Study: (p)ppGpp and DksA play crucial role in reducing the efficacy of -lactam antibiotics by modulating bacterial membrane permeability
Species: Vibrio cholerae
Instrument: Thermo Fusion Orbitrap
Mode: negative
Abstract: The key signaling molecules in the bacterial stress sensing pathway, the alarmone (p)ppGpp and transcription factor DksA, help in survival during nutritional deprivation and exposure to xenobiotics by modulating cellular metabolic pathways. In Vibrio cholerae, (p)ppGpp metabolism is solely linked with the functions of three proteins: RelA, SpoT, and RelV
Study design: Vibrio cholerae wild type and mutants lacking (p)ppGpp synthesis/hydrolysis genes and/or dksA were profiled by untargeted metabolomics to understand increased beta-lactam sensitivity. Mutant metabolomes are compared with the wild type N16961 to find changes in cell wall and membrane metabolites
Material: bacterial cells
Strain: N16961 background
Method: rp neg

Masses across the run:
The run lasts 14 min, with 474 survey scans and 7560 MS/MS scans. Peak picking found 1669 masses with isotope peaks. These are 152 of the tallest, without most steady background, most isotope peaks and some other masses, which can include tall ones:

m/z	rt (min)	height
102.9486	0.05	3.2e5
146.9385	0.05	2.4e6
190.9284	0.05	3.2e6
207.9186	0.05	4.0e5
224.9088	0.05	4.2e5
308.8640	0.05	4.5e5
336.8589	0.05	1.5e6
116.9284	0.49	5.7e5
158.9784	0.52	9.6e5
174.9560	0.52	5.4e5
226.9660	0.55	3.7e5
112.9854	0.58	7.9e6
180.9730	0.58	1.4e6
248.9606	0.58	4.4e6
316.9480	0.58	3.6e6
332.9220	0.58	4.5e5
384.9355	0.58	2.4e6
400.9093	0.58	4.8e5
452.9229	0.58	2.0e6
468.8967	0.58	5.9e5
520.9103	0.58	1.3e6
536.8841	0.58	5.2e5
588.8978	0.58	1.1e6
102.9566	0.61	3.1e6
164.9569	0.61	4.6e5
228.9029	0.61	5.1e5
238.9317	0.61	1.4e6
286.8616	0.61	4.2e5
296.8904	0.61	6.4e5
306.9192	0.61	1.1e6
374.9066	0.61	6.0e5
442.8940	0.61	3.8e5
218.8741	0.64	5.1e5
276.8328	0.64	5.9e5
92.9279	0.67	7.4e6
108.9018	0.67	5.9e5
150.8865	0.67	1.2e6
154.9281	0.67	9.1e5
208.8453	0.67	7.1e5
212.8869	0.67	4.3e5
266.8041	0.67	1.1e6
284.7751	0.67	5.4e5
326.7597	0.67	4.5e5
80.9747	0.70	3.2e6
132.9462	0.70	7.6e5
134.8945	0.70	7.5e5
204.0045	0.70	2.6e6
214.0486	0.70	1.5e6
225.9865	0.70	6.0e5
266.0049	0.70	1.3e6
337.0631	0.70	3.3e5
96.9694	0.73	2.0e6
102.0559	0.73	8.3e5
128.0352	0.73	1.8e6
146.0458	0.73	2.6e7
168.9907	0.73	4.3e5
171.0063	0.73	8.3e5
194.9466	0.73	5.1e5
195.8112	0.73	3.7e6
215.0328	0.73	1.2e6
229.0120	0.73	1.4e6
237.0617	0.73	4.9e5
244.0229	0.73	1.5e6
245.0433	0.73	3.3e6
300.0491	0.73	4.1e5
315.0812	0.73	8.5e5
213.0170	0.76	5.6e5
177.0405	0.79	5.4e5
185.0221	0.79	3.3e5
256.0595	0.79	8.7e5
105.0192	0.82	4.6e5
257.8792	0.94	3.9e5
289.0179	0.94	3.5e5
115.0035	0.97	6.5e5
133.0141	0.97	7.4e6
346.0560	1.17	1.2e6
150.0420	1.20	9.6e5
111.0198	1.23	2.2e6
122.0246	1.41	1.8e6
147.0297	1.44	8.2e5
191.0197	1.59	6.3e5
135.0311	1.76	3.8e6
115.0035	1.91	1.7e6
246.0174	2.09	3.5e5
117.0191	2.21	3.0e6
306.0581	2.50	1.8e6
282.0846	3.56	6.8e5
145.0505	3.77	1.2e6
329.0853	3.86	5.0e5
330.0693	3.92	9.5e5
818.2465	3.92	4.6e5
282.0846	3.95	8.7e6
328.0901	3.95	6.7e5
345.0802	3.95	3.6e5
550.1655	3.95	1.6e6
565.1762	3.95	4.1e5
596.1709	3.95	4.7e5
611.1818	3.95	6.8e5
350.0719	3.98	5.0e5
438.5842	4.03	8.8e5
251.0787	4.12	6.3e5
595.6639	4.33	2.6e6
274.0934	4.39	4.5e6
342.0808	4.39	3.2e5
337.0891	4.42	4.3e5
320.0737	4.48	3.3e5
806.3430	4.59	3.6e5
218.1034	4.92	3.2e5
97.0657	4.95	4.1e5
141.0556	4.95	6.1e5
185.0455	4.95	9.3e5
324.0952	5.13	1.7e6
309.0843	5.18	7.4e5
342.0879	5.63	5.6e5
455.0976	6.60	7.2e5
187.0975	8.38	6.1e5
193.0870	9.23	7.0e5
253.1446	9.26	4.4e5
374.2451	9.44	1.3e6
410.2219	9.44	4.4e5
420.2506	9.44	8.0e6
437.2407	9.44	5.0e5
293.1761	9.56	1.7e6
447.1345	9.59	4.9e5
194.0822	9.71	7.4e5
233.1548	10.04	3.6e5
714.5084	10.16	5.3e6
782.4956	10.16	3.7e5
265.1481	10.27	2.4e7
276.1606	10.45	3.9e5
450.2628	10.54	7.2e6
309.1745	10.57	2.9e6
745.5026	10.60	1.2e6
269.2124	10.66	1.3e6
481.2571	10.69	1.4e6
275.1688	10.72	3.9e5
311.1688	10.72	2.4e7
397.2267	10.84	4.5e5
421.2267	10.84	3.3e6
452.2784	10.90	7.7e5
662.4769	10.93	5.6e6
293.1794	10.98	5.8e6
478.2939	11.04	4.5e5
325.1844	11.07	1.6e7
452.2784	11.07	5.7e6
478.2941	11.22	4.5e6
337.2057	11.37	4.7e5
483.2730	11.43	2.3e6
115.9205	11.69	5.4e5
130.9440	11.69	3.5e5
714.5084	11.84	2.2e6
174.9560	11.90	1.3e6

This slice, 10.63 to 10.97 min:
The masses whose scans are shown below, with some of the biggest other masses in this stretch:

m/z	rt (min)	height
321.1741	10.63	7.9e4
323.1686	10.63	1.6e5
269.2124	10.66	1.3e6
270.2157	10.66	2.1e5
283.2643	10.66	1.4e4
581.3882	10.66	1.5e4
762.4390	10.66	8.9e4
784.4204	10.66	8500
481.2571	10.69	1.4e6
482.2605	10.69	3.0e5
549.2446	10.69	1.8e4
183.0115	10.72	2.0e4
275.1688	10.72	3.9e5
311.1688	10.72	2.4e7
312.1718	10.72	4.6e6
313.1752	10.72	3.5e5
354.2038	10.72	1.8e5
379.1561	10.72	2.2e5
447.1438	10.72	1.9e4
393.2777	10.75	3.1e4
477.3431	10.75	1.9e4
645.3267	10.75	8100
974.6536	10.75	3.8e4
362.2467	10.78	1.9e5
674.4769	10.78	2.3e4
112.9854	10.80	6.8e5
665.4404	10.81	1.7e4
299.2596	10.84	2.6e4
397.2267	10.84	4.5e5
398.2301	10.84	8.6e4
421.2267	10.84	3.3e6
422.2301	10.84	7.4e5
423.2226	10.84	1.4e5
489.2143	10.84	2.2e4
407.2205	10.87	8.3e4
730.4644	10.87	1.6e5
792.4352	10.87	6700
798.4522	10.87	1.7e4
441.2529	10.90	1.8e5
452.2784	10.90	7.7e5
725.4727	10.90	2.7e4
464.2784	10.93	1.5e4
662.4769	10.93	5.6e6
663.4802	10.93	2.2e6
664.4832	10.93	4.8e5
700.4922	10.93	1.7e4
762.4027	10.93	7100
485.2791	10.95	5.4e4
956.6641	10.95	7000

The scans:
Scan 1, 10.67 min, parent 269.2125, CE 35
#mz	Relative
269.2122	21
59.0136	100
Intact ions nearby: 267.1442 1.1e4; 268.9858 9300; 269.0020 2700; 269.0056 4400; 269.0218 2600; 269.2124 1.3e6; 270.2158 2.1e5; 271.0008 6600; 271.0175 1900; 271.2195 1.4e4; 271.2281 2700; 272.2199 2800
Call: Composition C16H29O3-; not identified further. This scan alone may not settle the call. (p = 0.93).
Assigned peaks:
- 269.2122 = precursor
- 59.0136 = C2H3O2-

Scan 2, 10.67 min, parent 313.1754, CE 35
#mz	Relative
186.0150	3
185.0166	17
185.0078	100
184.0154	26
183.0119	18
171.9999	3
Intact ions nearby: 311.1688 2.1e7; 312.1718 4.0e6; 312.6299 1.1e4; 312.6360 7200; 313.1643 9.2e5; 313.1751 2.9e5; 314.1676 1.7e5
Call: Ion formula probably C17H27O3S-. The selected precursor is its M+2 isotope peak. The spectrum may be mixed.

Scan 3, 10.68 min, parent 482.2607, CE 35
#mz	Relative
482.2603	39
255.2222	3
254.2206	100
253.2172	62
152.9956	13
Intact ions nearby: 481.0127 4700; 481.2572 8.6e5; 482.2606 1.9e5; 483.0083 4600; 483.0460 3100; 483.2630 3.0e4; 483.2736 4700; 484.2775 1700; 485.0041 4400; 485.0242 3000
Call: Composition C22H42O9P-; not identified further. The selected precursor is its M+1 isotope peak.

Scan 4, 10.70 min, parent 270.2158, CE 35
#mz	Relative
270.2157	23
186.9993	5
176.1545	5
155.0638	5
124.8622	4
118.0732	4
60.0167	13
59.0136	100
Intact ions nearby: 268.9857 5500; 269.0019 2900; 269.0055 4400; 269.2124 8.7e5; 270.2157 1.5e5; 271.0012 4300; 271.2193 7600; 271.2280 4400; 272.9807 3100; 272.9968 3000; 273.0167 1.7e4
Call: Composition C16H29O3-; not identified further. The selected precursor is its M+1 isotope peak. (p = 0.93)

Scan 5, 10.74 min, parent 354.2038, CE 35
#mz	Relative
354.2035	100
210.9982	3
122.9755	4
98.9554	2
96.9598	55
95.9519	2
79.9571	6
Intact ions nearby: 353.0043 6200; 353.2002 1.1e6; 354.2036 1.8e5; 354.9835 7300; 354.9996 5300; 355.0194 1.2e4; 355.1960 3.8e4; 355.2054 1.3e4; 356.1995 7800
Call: Ion C16H33O6S-, likely [M-H]- of C16H34O6S; structure open. (p = 0.93) Class: Organic sulfuric acids and derivatives. The selected precursor is its M+1 isotope peak.

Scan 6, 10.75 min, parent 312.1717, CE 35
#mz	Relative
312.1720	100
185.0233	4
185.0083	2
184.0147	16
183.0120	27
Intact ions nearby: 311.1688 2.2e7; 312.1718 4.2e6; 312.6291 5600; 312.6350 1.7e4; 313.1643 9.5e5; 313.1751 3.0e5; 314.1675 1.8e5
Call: Ion C17H27O3S-, likely [M-H]- of C17H28O3S; structure open. (p = 0.93) Class: Benzene and substituted derivatives. The selected precursor is its M+1 isotope peak.

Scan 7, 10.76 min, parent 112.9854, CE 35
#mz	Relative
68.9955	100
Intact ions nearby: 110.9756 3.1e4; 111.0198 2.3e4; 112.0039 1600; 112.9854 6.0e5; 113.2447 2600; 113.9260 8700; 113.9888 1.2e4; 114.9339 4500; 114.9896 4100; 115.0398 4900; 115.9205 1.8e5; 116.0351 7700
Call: [M-H]- of C2HF3O2, probably Trifluoroacetic acid, O=C(O)C(F)(F)F. (p = 0.77). Class: Carboxylic acids and derivatives. This scan alone may not settle the call.
Assigned peaks:
- 68.9955 = CF3- loss of CO2
Possible structures for C2HF3O2 [M-H]- (probability):
- Trifluoroacetic acid, O=C(O)C(F)(F)F, p=0.77
- none of these, p=0.23

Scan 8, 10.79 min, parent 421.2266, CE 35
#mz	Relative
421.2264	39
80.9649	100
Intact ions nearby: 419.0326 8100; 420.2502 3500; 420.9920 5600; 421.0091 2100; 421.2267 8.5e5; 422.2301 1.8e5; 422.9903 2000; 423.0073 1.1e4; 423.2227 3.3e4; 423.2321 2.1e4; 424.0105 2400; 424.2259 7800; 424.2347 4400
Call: Likely Docusate, CCCCC(CC)COC(=O)CC(C(=O)OCC(CC)CCCC)S(=O)(=O)O or a close isomer (C20H38O7S, [M-H]-). (p = 0.73). Class: Fatty Acyls. This scan alone may not settle the call.
Assigned peaks:
- 421.2264 = precursor
- 80.9649 = HO3S-
Possible structures for C20H38O7S [M-H]- (probability):
- Docusate, CCCCC(CC)COC(=O)CC(C(=O)OCC(CC)CCCC)S(=O)(=O)O, p=0.46
- 1,4-dioctoxy-1,4-dioxobutane-2-sulfonic acid, CCCCCCCCOC(=O)CC(C(=O)OCCCCCCCC)S(=O)(=O)O, p=0.09
- CC(COC(=O)CC(C(=O)OCC(C)CC(C)(C)C)S(=O)(=O)O)CC(C)(C)C, p=0.06
- 1,4-di(octan-3-yloxy)-1,4-dioxobutane-2-sulfonic acid, CCCCCC(CC)OC(=O)CC(C(=O)OC(CC)CCCCC)S(=O)(=O)O, p=0.04
- 2,3-bis(2-ethylhexyl)-2-sulfobutanedioic acid, CCCCC(CC)CC(C(=O)O)C(CC(CC)CCCC)(C(=O)O)S(=O)(=O)O, p=0.03
- none of these, p=0.32

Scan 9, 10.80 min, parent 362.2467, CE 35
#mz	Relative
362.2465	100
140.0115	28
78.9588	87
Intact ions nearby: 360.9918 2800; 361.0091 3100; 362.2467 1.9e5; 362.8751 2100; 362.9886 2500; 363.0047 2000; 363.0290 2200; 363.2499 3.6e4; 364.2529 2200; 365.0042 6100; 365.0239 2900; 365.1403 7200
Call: Ion formula probably C18H37NO4P-. (p = 0.71).
Assigned peaks:
- 362.2465 = precursor
- 140.0115 = C2H7NO4P-
- 78.9588 = O3P-

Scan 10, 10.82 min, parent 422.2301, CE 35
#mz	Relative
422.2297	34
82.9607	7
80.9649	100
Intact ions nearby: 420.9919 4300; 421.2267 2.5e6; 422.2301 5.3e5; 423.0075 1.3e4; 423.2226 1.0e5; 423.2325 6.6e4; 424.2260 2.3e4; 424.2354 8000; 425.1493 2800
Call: Likely Docusate, CCCCC(CC)COC(=O)CC(C(=O)OCC(CC)CCCC)S(=O)(=O)O or a close isomer (C20H38O7S, [M-H]-). (p = 0.73) Class: Fatty Acyls. The selected precursor is its M+1 isotope peak.

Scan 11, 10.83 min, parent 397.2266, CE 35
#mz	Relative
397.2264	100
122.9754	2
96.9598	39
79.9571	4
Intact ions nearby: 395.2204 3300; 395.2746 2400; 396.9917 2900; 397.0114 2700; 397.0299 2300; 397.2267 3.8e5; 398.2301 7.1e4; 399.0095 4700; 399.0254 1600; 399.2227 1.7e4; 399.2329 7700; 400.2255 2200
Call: Tentatively 2-[2-(2-dodecoxyethoxy)ethoxy]ethyl hydrogen sulfate, CCCCCCCCCCCCOCCOCCOCCOS(=O)(=O)O or a related isomer (C18H38O7S, [M-H]-). (p = 0.59). Class: Organic sulfuric acids and derivatives.
Assigned peaks:
- 397.2264 = precursor
- 122.9754 = C2H3O4S-
- 96.9598 = HO4S-

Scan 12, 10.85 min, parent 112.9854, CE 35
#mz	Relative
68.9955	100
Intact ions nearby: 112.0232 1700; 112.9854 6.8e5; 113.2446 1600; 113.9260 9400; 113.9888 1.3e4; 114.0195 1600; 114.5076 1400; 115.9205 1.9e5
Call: [M-H]- of C2HF3O2, probably Trifluoroacetic acid, O=C(O)C(F)(F)F. (p = 0.77). Class: Carboxylic acids and derivatives. This scan alone may not settle the call.
Assigned peaks:
- 68.9955 = CF3- loss of CO2
Possible structures for C2HF3O2 [M-H]- (probability):
- Trifluoroacetic acid, O=C(O)C(F)(F)F, p=0.77
- none of these, p=0.23

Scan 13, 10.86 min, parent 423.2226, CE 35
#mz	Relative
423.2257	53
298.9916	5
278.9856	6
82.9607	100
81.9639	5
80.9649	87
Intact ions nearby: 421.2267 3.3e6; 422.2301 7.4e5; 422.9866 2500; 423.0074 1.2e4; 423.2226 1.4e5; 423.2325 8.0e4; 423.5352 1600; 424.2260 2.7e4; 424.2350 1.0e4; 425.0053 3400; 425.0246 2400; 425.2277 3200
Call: Ion formula probably C20H37O7S-. The selected precursor is its M+2 isotope peak.

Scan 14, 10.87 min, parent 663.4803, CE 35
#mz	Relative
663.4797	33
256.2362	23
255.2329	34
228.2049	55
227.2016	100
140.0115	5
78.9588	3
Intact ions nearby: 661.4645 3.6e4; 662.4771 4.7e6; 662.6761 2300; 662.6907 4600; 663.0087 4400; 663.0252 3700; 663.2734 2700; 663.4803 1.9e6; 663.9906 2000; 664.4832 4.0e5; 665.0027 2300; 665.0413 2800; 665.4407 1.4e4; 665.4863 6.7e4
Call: Lipid PE 30:0 (C35H70NO8P, [M-H]-); chains and positions are not fixed. The selected precursor is its M+1 isotope peak. (p = 0.92)

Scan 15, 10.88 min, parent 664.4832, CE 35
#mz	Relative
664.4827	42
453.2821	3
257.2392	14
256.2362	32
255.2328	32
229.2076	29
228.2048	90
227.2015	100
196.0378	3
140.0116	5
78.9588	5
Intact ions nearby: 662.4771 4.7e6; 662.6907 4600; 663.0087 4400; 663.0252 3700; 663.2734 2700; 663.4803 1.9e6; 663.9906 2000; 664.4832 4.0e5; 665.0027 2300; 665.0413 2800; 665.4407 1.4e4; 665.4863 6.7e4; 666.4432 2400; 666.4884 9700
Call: Composition C35H69NO8P-; not identified further. The selected precursor is its M+2 isotope peak.

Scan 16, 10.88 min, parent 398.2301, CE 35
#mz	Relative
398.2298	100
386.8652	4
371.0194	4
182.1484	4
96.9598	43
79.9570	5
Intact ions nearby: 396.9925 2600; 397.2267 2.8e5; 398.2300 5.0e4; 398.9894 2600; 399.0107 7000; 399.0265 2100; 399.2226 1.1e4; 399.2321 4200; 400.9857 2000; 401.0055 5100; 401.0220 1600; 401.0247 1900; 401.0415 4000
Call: Composition C18H37O7S-; not identified further. (p = 0.96) Class: Organic sulfuric acids and derivatives. The selected precursor is its M+1 isotope peak.

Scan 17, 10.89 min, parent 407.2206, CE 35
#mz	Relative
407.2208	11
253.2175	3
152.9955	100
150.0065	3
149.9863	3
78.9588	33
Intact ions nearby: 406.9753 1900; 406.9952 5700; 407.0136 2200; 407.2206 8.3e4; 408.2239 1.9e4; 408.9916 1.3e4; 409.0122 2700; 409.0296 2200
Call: Tentatively the lipid LPA 16:1 (C19H37O7P, [M-H]-). (p = 0.61).
Assigned peaks:
- 407.2208 = precursor
- 152.9955 = C3H6O5P-
- 78.9588 = O3P-

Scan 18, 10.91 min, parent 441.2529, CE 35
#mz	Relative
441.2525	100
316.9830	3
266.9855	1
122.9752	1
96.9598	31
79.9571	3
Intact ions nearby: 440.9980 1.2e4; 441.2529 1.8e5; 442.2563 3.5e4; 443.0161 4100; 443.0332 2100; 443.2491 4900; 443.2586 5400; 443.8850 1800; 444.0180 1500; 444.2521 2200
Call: Tentatively CCCCCCCCCCCCOCCOCCOCCOCCOS(=O)(=O)O or a related isomer (C20H42O8S, [M-H]-). (p = 0.57). Class: Organic sulfuric acids and derivatives.
Assigned peaks:
- 441.2525 = precursor
- 122.9752 = C2H3O4S-
- 96.9598 = HO4S-

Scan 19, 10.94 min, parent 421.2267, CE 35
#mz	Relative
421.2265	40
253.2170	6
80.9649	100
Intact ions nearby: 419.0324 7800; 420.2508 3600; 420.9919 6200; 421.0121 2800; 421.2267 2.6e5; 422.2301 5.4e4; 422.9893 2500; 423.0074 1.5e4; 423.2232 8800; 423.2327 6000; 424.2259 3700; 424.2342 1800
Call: Ion C20H37O7S-, likely [M-H]- of C20H38O7S; structure open. (p = 0.87).
Assigned peaks:
- 421.2265 = precursor
- 253.2170 = C16H29O2- loss of C4H8O5S
- 80.9649 = HO3S-
Possible structures for C20H38O7S [M-H]- (probability):
- Docusate, CCCCC(CC)COC(=O)CC(C(=O)OCC(CC)CCCC)S(=O)(=O)O, p=0.21
- 1,4-dioctoxy-1,4-dioxobutane-2-sulfonic acid, CCCCCCCCOC(=O)CC(C(=O)OCCCCCCCC)S(=O)(=O)O, p=0.05
- none of these, p=0.74

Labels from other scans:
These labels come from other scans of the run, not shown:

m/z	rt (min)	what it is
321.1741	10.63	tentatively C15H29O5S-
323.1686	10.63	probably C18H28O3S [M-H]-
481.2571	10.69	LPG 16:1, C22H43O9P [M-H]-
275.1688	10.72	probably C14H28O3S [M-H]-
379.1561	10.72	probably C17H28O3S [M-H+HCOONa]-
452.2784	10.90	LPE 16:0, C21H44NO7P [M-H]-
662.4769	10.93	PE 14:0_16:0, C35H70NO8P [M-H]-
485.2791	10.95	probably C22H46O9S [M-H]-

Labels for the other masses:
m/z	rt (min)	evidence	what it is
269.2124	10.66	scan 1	probably C16H29O3-
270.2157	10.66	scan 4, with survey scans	probably an isotope peak of 269.2124
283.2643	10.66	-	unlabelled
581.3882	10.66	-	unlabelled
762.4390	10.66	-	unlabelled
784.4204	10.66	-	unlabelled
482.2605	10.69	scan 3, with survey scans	probably an isotope peak of 481.2571
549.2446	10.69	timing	probably [M-H+HCOONa]- of the molecule that gives 481.2571 (LPG 16:1)
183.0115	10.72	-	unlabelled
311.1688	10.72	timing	probably [M-H]- of the molecule that gives 379.1561 (C17H28O3S)
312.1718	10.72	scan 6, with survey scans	probably an isotope peak of 311.1688
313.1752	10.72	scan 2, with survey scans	probably an isotope peak of 311.1688
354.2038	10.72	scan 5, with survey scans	probably an isotope peak of 353.2003
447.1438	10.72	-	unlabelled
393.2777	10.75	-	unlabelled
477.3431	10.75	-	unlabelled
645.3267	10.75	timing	probably [2M+Na-2H]- of the molecule that gives 379.1561 (C17H28O3S)
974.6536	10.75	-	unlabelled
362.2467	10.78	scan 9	tentatively C18H37NO4P-
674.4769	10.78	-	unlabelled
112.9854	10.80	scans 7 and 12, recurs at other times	likely Trifluoroacetic acid, C2HF3O2 [M-H]-, usually a lab contaminant (perhaps background, or a peak's tail)
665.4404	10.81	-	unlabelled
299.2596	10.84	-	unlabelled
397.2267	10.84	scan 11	tentatively 2-[2-(2-dodecoxyethoxy)ethoxy]ethyl hydrogen sulfate or an isomer, C18H38O7S [M-H]-, usually a lab contaminant
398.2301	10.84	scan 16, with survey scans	probably an isotope peak of 397.2267
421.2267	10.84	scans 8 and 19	likely Docusate or an isomer, C20H38O7S [M-H]-, usually a lab contaminant
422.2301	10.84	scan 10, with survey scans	probably an isotope peak of 421.2267
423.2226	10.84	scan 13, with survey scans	probably an isotope peak of 421.2267
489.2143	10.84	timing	probably [M-H+HCOONa]- of the molecule that gives 421.2267 (likely Docusate or an isomer), usually a lab contaminant
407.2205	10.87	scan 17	tentatively LPA 16:1, C19H37O7P [M-H]-
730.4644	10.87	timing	probably [M-H+HCOONa]- of the molecule that gives 662.4769 (PE 14:0_16:0)
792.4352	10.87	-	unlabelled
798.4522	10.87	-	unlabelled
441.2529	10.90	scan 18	tentatively CCCCCCCCCCCCOCCOCCOCCOCCOS(=O)(=O)O or an isomer, C20H42O8S [M-H]-, usually a lab contaminant
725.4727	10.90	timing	probably [M+NO3]- of the molecule that gives 662.4769 (PE 14:0_16:0)
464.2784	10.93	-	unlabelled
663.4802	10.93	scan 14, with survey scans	probably an isotope peak of 662.4769
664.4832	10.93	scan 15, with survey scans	probably an isotope peak of 662.4769
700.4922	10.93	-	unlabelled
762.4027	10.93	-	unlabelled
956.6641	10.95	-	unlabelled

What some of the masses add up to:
- At 10.69 min, 2 masses probably come from one molecule, LPG 16:1 (C22H43O9P): 481.2571 [M-H]- and 549.2446 [M-H+HCOONa]-.
- At 10.72 min, 3 masses probably come from one molecule, C17H28O3S: 379.1561 [M-H+HCOONa]-, 311.1688 [M-H]- and 645.3267 [2M+Na-2H]-.
- At 10.84 min, 2 masses probably come from one molecule, likely Docusate or an isomer (C20H38O7S), usually a lab contaminant: 421.2267 [M-H]- and 489.2143 [M-H+HCOONa]-.
- At 10.93 min, 3 masses probably come from one molecule, PE 14:0_16:0 (C35H70NO8P): 662.4769 [M-H]-, 725.4727 [M+NO3]- and 730.4644 [M-H+HCOONa]-.